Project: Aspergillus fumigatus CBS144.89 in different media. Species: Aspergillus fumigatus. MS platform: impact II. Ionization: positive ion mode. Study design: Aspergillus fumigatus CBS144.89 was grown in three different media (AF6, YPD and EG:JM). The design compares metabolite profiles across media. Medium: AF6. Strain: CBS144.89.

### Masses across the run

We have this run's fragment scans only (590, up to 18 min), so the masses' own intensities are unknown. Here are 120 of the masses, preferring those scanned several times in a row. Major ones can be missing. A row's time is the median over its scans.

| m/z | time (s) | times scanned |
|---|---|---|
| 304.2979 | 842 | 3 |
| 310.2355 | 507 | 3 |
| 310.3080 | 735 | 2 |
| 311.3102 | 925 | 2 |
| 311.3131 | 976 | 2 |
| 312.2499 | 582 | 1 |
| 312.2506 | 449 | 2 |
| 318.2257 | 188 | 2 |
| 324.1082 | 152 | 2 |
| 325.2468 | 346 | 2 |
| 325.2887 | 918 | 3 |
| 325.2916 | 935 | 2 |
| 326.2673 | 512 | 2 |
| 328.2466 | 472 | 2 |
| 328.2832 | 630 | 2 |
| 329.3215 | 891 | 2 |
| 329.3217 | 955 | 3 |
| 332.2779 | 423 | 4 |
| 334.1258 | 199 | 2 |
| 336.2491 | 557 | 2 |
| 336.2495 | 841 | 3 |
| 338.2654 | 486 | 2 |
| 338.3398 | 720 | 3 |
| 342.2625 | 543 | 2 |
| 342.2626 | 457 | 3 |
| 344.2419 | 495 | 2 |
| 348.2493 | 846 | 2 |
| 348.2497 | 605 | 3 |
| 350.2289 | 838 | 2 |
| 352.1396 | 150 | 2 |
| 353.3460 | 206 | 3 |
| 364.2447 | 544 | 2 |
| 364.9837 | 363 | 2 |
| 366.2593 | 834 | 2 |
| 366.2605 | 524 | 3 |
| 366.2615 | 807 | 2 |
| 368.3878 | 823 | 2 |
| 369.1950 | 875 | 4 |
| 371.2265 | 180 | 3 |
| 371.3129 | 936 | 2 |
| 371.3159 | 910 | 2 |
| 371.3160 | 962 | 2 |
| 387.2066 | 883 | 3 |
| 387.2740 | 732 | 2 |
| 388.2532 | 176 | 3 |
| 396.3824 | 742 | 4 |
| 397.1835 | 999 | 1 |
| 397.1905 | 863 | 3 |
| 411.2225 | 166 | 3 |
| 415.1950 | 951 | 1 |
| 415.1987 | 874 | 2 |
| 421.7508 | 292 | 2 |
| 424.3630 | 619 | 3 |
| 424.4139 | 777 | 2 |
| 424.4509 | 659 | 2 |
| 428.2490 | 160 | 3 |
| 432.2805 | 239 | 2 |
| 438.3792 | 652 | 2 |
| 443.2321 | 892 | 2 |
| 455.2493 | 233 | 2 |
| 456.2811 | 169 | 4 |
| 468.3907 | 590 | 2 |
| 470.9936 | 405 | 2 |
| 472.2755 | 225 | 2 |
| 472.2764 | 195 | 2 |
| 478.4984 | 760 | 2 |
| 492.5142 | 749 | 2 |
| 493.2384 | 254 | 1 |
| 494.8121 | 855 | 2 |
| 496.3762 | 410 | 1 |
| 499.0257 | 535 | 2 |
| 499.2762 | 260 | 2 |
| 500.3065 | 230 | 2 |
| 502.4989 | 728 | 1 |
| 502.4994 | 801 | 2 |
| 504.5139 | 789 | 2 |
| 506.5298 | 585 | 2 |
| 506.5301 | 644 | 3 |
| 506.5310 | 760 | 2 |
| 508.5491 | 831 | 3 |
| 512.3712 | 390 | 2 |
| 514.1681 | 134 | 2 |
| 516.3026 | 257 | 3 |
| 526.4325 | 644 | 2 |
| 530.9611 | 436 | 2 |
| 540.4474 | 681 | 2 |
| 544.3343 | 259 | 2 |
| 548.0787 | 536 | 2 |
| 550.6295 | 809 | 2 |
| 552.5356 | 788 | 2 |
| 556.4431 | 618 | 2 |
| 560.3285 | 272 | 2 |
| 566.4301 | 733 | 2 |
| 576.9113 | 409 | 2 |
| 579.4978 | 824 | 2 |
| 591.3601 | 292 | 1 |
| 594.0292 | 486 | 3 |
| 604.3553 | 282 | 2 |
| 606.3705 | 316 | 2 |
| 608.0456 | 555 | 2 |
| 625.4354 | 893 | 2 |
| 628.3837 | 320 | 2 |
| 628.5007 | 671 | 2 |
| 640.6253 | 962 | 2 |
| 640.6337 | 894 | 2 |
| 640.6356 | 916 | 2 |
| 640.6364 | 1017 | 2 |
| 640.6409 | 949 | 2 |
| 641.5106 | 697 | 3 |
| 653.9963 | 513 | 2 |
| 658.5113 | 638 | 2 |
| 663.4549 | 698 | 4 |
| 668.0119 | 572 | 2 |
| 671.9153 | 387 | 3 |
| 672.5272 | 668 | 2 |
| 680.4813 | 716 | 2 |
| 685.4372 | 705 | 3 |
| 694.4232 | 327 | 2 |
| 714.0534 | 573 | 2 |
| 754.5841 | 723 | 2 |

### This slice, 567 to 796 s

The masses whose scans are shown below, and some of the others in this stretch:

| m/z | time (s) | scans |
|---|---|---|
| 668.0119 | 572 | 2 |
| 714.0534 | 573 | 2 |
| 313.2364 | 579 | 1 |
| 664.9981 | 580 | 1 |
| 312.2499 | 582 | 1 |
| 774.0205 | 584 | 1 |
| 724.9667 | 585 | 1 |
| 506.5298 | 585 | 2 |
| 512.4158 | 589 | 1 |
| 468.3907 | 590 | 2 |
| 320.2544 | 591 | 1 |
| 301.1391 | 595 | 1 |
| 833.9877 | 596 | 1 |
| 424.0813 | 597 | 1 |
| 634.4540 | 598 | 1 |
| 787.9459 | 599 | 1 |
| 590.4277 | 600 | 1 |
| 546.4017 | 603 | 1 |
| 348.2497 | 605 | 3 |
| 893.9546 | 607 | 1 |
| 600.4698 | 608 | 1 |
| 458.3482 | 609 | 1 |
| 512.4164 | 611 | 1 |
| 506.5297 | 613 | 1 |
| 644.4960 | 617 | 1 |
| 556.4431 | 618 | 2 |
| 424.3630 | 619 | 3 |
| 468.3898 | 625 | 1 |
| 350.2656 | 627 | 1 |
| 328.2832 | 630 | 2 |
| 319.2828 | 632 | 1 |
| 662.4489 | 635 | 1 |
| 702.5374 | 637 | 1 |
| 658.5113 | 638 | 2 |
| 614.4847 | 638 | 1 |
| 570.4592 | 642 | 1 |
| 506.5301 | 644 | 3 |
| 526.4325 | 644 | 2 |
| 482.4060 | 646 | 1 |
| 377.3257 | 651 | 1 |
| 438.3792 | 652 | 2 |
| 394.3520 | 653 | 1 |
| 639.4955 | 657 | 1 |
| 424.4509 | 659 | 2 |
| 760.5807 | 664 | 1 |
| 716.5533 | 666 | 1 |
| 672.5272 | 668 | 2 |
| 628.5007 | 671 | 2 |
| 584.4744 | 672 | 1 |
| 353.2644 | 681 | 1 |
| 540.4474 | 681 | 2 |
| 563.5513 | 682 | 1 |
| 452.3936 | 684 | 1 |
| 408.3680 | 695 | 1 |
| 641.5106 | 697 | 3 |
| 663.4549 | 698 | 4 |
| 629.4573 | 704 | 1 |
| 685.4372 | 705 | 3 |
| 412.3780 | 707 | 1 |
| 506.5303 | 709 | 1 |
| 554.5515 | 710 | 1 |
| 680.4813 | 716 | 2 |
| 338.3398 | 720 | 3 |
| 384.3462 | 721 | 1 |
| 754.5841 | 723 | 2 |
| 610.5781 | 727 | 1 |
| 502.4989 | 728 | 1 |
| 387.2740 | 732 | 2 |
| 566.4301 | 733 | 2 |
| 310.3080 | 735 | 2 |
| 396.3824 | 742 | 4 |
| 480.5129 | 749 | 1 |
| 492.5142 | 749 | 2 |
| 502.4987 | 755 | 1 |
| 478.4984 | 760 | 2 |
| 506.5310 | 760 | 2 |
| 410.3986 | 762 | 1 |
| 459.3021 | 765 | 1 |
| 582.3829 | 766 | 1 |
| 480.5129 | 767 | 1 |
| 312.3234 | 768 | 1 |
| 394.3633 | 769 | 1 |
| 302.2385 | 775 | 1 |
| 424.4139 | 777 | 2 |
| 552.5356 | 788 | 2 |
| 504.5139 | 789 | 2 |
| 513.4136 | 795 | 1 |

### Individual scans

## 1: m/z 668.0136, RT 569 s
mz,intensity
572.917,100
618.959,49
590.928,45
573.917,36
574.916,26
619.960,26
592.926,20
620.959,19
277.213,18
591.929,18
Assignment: Reads as inorganic or metal-containing ion.

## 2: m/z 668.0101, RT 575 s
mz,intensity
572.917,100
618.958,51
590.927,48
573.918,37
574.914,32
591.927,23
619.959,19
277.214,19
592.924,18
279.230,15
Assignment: Reads as inorganic or metal-containing ion.

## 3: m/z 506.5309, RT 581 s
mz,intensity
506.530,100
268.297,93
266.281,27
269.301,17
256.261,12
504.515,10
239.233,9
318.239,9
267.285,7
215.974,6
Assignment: Tentative composition C34H68NO+. Some main peaks are unassigned, so the spectrum may be mixed.

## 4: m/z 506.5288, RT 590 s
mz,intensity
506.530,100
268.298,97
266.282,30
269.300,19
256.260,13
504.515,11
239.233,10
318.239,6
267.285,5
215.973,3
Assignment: Tentative composition C34H68NO+.

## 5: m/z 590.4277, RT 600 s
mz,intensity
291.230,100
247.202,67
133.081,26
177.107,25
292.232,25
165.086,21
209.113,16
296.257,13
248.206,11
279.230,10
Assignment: Tentative composition C31H60NO9+. The call may need more than this one scan. Some main peaks are unassigned, so the spectrum may be mixed.

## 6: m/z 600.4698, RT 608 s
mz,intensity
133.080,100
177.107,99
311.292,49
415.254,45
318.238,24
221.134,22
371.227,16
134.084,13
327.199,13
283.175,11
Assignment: Tentative composition C30H66NO10+. Some main peaks are unassigned, so the spectrum may be mixed.

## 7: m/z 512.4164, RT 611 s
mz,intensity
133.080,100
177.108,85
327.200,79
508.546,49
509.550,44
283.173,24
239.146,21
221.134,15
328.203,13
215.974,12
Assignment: Tentative composition C26H58NO8+. Some main peaks are unassigned, so the spectrum may be mixed.

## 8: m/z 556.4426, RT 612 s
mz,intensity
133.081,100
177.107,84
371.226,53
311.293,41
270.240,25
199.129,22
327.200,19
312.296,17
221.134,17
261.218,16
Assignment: Tentative composition C28H62NO9+. Some main peaks are unassigned, so the spectrum may be mixed.

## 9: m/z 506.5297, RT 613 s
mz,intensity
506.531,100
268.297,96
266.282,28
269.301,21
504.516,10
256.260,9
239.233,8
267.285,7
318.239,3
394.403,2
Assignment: Tentative composition C34H68NO+.

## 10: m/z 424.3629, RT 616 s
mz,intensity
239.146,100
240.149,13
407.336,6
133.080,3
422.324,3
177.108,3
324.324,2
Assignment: Composition C22H50NO6+; not identified further. Some main peaks are unassigned, so the spectrum may be mixed.

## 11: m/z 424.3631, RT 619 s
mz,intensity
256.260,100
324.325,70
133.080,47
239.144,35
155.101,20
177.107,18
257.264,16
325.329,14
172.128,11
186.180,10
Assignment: Tentative composition C22H50NO6+.

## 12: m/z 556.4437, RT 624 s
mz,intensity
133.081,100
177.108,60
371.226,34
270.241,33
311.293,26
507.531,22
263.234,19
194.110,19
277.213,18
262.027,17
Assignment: Tentative composition C28H62NO9+. A better scan would help confirm this. Some main peaks are unassigned, so the spectrum may be mixed.

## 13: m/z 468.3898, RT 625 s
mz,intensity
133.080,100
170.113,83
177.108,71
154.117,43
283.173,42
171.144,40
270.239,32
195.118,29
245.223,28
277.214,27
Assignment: Tentative composition C24H54NO7+. A better scan would help confirm this. Some main peaks are unassigned, so the spectrum may be mixed.

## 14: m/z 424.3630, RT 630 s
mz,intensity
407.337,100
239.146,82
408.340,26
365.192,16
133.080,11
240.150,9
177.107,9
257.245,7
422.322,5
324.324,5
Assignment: [M+NH4]+ of C22H46O6; probably Laureth-5, CCCCCCCCCCCCOCCOCCOCCOCCOCCO or a near isomer.

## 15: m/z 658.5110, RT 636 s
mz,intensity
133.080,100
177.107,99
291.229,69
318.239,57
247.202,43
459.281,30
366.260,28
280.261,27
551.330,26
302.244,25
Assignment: Tentative composition C33H72NO11+. The call may need more than this one scan. Some main peaks are unassigned, so the spectrum may be mixed.

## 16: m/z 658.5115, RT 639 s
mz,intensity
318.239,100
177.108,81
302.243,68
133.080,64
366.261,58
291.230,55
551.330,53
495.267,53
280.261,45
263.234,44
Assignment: Tentative composition C33H72NO11+. The call may need more than this one scan.

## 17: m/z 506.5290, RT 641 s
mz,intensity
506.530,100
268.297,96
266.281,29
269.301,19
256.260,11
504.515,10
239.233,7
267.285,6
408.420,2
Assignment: Tentative composition C34H68NO+.

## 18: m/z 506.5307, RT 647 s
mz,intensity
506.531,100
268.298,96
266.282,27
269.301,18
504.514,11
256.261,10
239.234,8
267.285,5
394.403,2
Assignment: Tentative composition C34H68NO+.

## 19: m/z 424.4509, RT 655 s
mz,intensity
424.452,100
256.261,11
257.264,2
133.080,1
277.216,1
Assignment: Composition C28H58NO+; not identified further. A better scan would help confirm this.

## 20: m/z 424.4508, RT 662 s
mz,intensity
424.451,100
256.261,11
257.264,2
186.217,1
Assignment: Composition C28H58NO+; not identified further.

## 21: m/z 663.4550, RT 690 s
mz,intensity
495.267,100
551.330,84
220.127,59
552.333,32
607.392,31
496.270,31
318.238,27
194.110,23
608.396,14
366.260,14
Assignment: [M+H]+ of C42H63O4P; a weak lead is Tris(2,4-di-tert-butylphenyl)phosphate, CC(C)(C)c1ccc(OP(=O)(Oc2ccc(C(C)(C)C)cc2C(C)(C)C)Oc2ccc(C(C)(C)C)cc2C(C)(C)C)c(C(C)(C)C)c1 or something close to it. A better scan would help confirm this.
Fragment ions: m/z 607.392 C38H56O4P+ (loss of C4H8); m/z 551.330 C34H48O4P+ (loss of C8H16); m/z 495.267 C30H40O4P+ (loss of C12H24)
Structure candidates for C42H63O4P [M+H]+, most likely first: Tris(2,4-di-tert-butylphenyl)phosphate, CC(C)(C)c1ccc(OP(=O)(Oc2ccc(C(C)(C)C)cc2C(C)(C)C)Oc2ccc(C(C)(C)C)cc2C(C)(C)C)c(C(C)(C)C)c1: 0.38; tris(2,6-ditert-butylphenyl) phosphate, CC(C)(C)c1cccc(C(C)(C)C)c1OP(=O)(Oc1c(C(C)(C)C)cccc1C(C)(C)C)Oc1c(C(C)(C)C)cccc1C(C)(C)C: 0.05; tris(2,5-ditert-butylphenyl) phosphate, CC(C)(C)c1ccc(C(C)(C)C)c(OP(=O)(Oc2cc(C(C)(C)C)ccc2C(C)(C)C)Oc2cc(C(C)(C)C)ccc2C(C)(C)C)c1: 0.03; none of these: 0.54

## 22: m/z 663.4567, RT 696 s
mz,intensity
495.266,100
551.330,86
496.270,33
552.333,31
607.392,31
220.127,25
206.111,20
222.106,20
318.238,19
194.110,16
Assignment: Likely Tris(2,4-di-tert-butylphenyl)phosphate, CC(C)(C)c1ccc(OP(=O)(Oc2ccc(C(C)(C)C)cc2C(C)(C)C)Oc2ccc(C(C)(C)C)cc2C(C)(C)C)c(C(C)(C)C)c1 (C42H63O4P, [M+H]+). Likely class: Organic phosphoric acids and derivatives.
Fragment ions: m/z 607.392 C38H56O4P+ (loss of C4H8); m/z 551.330 C34H48O4P+ (loss of C8H16); m/z 495.266 C30H40O4P+ (loss of C12H24)
Structure candidates for C42H63O4P [M+H]+, most likely first: Tris(2,4-di-tert-butylphenyl)phosphate, CC(C)(C)c1ccc(OP(=O)(Oc2ccc(C(C)(C)C)cc2C(C)(C)C)Oc2ccc(C(C)(C)C)cc2C(C)(C)C)c(C(C)(C)C)c1: 0.79; none of these: 0.21

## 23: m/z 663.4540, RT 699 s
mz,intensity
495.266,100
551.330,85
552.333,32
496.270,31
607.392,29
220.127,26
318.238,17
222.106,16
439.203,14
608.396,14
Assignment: Likely Tris(2,4-di-tert-butylphenyl)phosphate, CC(C)(C)c1ccc(OP(=O)(Oc2ccc(C(C)(C)C)cc2C(C)(C)C)Oc2ccc(C(C)(C)C)cc2C(C)(C)C)c(C(C)(C)C)c1 (C42H63O4P, [M+H]+). Likely class: Organic phosphoric acids and derivatives.
Fragment ions: m/z 607.392 C38H56O4P+ (loss of C4H8); m/z 551.330 C34H48O4P+ (loss of C8H16); m/z 495.266 C30H40O4P+ (loss of C12H24); m/z 439.203 C26H32O4P+
Structure candidates for C42H63O4P [M+H]+, most likely first: Tris(2,4-di-tert-butylphenyl)phosphate, CC(C)(C)c1ccc(OP(=O)(Oc2ccc(C(C)(C)C)cc2C(C)(C)C)Oc2ccc(C(C)(C)C)cc2C(C)(C)C)c(C(C)(C)C)c1: 0.80; none of these: 0.20

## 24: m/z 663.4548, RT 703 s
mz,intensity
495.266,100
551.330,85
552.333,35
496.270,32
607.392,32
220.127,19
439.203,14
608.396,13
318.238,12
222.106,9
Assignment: Likely Tris(2,4-di-tert-butylphenyl)phosphate, CC(C)(C)c1ccc(OP(=O)(Oc2ccc(C(C)(C)C)cc2C(C)(C)C)Oc2ccc(C(C)(C)C)cc2C(C)(C)C)c(C(C)(C)C)c1 (C42H63O4P, [M+H]+). Likely class: Organic phosphoric acids and derivatives.
Fragment ions: m/z 607.392 C38H56O4P+ (loss of C4H8); m/z 551.330 C34H48O4P+ (loss of C8H16); m/z 495.266 C30H40O4P+ (loss of C12H24); m/z 439.203 C26H32O4P+
Structure candidates for C42H63O4P [M+H]+, most likely first: Tris(2,4-di-tert-butylphenyl)phosphate, CC(C)(C)c1ccc(OP(=O)(Oc2ccc(C(C)(C)C)cc2C(C)(C)C)Oc2ccc(C(C)(C)C)cc2C(C)(C)C)c(C(C)(C)C)c1: 0.81; none of these: 0.19

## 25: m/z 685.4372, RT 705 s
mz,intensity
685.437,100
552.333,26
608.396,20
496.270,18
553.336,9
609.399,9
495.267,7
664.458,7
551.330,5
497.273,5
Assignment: Tentative composition C42H63NaO4P+. Another ion of the same compound would help confirm this.

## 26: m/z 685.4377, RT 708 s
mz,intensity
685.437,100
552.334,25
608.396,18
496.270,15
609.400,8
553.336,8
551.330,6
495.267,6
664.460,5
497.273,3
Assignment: Ion C42H63NaO4P+, likely [M+Na]+ of C42H63O4P; structure open.
Fragment ions: m/z 608.396 C36H58NaO4P+•; m/z 552.334 C32H50NaO4P+•; m/z 551.330 C34H48O4P+ (loss of C8H15Na); m/z 496.270 C28H42NaO4P+•; m/z 495.267 C30H40O4P+ (loss of C12H23Na)

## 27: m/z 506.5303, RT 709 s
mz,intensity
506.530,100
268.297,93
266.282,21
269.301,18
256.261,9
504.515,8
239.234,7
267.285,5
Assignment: Tentative composition C34H68NO+.

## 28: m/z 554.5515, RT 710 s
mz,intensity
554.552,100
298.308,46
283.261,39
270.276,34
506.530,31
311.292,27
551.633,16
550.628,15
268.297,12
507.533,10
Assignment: Composition C35H72NO3+; not identified further.

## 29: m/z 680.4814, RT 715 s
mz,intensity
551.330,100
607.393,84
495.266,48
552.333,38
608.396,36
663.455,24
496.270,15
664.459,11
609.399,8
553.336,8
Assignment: Likely Tris(2,4-di-tert-butylphenyl)phosphate, CC(C)(C)c1ccc(OP(=O)(Oc2ccc(C(C)(C)C)cc2C(C)(C)C)Oc2ccc(C(C)(C)C)cc2C(C)(C)C)c(C(C)(C)C)c1 (C42H63O4P, [M+NH4]+). Likely class: Organic phosphoric acids and derivatives.
Fragment ions: m/z 663.455 C42H64O4P+ (loss of NH3); m/z 607.393 C38H56O4P+ (loss of C4H11N); m/z 551.330 C34H48O4P+ (loss of C8H19N); m/z 495.266 C30H40O4P+ (loss of C12H27N)
Structure candidates for C42H63O4P [M+NH4]+, most likely first: Tris(2,4-di-tert-butylphenyl)phosphate, CC(C)(C)c1ccc(OP(=O)(Oc2ccc(C(C)(C)C)cc2C(C)(C)C)Oc2ccc(C(C)(C)C)cc2C(C)(C)C)c(C(C)(C)C)c1: 0.80; none of these: 0.20

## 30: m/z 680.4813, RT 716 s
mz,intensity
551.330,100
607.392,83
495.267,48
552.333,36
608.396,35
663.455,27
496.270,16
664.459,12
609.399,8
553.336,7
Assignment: Likely Tris(2,4-di-tert-butylphenyl)phosphate, CC(C)(C)c1ccc(OP(=O)(Oc2ccc(C(C)(C)C)cc2C(C)(C)C)Oc2ccc(C(C)(C)C)cc2C(C)(C)C)c(C(C)(C)C)c1 (C42H63O4P, [M+NH4]+). Likely class: Organic phosphoric acids and derivatives.
Fragment ions: m/z 663.455 C42H64O4P+ (loss of NH3); m/z 607.392 C38H56O4P+ (loss of C4H11N); m/z 551.330 C34H48O4P+ (loss of C8H19N); m/z 495.267 C30H40O4P+ (loss of C12H27N)
Structure candidates for C42H63O4P [M+NH4]+, most likely first: Tris(2,4-di-tert-butylphenyl)phosphate, CC(C)(C)c1ccc(OP(=O)(Oc2ccc(C(C)(C)C)cc2C(C)(C)C)Oc2ccc(C(C)(C)C)cc2C(C)(C)C)c(C(C)(C)C)c1: 0.80; none of these: 0.20

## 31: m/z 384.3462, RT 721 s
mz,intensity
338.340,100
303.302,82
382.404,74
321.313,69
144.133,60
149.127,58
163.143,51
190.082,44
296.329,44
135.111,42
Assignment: Tentative composition C23H46NO3+. A better scan would help confirm this. Some main peaks are unassigned, so the spectrum may be mixed.

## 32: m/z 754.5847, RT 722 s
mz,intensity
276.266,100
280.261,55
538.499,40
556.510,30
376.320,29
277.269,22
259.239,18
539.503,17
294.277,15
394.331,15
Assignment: Composition C43H80NO9+; not identified further.

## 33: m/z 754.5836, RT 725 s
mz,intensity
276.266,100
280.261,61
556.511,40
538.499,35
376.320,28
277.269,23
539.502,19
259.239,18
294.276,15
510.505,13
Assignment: Composition C43H80NO9+; not identified further.

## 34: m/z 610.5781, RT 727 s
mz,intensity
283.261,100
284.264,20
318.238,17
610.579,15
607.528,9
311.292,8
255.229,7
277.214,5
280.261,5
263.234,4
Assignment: Tentative composition C38H76NO4+.

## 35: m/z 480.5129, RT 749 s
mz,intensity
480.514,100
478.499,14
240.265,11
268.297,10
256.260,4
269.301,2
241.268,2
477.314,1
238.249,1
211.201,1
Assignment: Tentative composition C32H66NO+.

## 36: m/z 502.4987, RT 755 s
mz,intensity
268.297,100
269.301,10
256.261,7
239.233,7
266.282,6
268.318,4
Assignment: Tentative composition C32H65NNaO+. Another ion of the same compound would help confirm this. Some main peaks are unassigned, so the spectrum may be mixed.

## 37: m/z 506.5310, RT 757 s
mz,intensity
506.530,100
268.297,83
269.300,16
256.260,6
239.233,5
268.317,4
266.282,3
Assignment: Tentative composition C34H68NO+.

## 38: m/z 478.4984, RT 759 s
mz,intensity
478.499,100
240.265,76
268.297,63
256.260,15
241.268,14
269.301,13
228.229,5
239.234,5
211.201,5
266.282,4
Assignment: Tentative composition C32H64NO+.

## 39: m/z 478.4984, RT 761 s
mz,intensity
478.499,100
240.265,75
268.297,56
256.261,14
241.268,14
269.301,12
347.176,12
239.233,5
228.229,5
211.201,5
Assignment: Tentative composition C32H64NO+.

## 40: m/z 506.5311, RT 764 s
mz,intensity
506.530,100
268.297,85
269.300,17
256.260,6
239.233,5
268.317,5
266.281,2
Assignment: Tentative composition C34H68NO+. Some main peaks are unassigned, so the spectrum may be mixed.

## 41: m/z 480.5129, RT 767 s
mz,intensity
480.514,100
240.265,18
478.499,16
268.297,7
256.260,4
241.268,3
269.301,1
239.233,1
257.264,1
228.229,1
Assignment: Tentative composition C32H66NO+.

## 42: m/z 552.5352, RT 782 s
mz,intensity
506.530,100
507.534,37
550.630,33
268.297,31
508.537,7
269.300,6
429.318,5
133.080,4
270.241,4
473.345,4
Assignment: Ion C35H70NO3+, likely [M+H]+ of C35H69NO3; structure open.

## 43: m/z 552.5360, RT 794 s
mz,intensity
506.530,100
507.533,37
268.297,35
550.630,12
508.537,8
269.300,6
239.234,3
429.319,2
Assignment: Ion C35H70NO3+, likely [M+H]+ of C35H69NO3; structure open.
Fragment ions: m/z 506.530 C34H68NO+ (loss of CH2O2)

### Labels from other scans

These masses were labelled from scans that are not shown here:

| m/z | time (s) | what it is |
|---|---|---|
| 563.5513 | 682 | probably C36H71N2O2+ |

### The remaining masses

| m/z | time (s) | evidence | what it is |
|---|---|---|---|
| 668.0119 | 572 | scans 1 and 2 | probably an inorganic or metal-containing ion |
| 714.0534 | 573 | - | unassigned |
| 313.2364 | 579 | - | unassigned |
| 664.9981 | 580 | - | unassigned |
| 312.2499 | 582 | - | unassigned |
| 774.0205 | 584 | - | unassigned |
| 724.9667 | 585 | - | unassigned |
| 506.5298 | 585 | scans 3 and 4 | tentatively C34H68NO+ (the spectrum may be mixed) |
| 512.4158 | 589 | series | likely an ethoxylated polymer, one of a series 44.026 Da apart in neutral mass |
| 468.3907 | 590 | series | likely an ethoxylated polymer, one of a series 44.026 Da apart in neutral mass |
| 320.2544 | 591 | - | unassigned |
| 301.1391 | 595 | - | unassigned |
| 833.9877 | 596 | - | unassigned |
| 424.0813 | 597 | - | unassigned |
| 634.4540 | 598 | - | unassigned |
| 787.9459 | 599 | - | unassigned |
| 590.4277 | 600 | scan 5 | tentatively C31H60NO9+ (the spectrum may be mixed) |
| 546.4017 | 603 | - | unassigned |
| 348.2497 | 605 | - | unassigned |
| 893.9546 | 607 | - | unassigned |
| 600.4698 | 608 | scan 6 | tentatively C30H66NO10+ (the spectrum may be mixed), in a PEG-type series, so probably a contaminant |
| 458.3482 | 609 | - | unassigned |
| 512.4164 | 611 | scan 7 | tentatively C26H58NO8+ (the spectrum may be mixed), in a PEG-type series, so probably a contaminant |
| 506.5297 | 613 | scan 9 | tentatively C34H68NO+ |
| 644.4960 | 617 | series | likely an ethoxylated polymer, one of a series 44.026 Da apart in neutral mass |
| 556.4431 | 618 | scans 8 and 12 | tentatively C28H62NO9+ (the spectrum may be mixed), in a PEG-type series, so probably a contaminant |
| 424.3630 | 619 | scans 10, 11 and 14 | likely Laureth-5 or an isomer, C22H46O6 [M+NH4]+, usually a lab contaminant |
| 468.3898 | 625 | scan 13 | tentatively C24H54NO7+ (the spectrum may be mixed), in a PEG-type series, so probably a contaminant |
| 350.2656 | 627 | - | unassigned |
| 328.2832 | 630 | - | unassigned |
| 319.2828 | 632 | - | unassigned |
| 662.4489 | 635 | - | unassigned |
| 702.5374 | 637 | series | likely an ethoxylated polymer, one of a series 44.026 Da apart in neutral mass |
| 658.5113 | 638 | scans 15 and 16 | tentatively C33H72NO11+ (the spectrum may be mixed), in a PEG-type series, so probably a contaminant |
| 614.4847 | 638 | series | likely an ethoxylated polymer, one of a series 44.026 Da apart in neutral mass |
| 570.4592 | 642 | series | likely an ethoxylated polymer, one of a series 44.026 Da apart in neutral mass |
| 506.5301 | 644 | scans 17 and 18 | tentatively C34H68NO+ |
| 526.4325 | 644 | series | likely an ethoxylated polymer, one of a series 44.026 Da apart in neutral mass |
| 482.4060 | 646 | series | likely an ethoxylated polymer, one of a series 44.026 Da apart in neutral mass |
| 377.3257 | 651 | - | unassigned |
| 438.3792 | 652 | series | likely an ethoxylated polymer, one of a series 44.026 Da apart in neutral mass |
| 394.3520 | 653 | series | likely an ethoxylated polymer, one of a series 44.026 Da apart in neutral mass |
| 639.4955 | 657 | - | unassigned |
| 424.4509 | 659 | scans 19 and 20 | probably C28H58NO+ |
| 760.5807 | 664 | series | likely an ethoxylated polymer, one of a series 44.026 Da apart in neutral mass |
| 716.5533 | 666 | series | likely an ethoxylated polymer, one of a series 44.026 Da apart in neutral mass |
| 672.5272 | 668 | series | likely an ethoxylated polymer, one of a series 44.026 Da apart in neutral mass |
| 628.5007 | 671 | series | likely an ethoxylated polymer, one of a series 44.026 Da apart in neutral mass |
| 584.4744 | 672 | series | likely an ethoxylated polymer, one of a series 44.026 Da apart in neutral mass |
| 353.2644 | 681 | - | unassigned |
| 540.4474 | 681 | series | likely an ethoxylated polymer, one of a series 44.026 Da apart in neutral mass |
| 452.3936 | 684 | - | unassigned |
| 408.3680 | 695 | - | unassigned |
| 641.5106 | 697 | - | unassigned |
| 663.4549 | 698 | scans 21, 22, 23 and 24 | likely Tris(2,4-di-tert-butylphenyl)phosphate, C42H63O4P [M+H]+, usually a lab contaminant |
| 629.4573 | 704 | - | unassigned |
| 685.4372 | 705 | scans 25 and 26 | probably C42H63O4P [M+Na]+ |
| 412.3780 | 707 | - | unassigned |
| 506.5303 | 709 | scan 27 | tentatively C34H68NO+ |
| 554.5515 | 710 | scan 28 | probably C35H72NO3+ |
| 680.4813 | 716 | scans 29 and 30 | likely Tris(2,4-di-tert-butylphenyl)phosphate, C42H63O4P [M+NH4]+, usually a lab contaminant |
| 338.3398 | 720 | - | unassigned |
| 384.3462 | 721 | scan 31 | tentatively C23H46NO3+ (the spectrum may be mixed) |
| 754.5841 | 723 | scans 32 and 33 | probably C43H80NO9+ |
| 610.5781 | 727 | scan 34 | tentatively C38H76NO4+ |
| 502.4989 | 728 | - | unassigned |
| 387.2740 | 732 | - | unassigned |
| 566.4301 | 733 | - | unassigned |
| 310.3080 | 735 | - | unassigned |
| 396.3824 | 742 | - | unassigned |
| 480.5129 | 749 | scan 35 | tentatively C32H66NO+ |
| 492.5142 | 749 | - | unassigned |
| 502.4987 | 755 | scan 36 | tentatively C32H65NNaO+ (the spectrum may be mixed) |
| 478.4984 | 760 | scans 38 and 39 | tentatively C32H64NO+ |
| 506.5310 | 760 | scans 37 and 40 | tentatively C34H68NO+ |
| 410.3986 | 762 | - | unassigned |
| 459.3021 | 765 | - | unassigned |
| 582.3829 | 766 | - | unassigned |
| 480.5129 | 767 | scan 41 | tentatively C32H66NO+ |
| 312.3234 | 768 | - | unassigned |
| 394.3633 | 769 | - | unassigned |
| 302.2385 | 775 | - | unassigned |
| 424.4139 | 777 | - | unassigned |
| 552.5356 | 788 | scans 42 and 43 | probably C35H69NO3 [M+H]+ |
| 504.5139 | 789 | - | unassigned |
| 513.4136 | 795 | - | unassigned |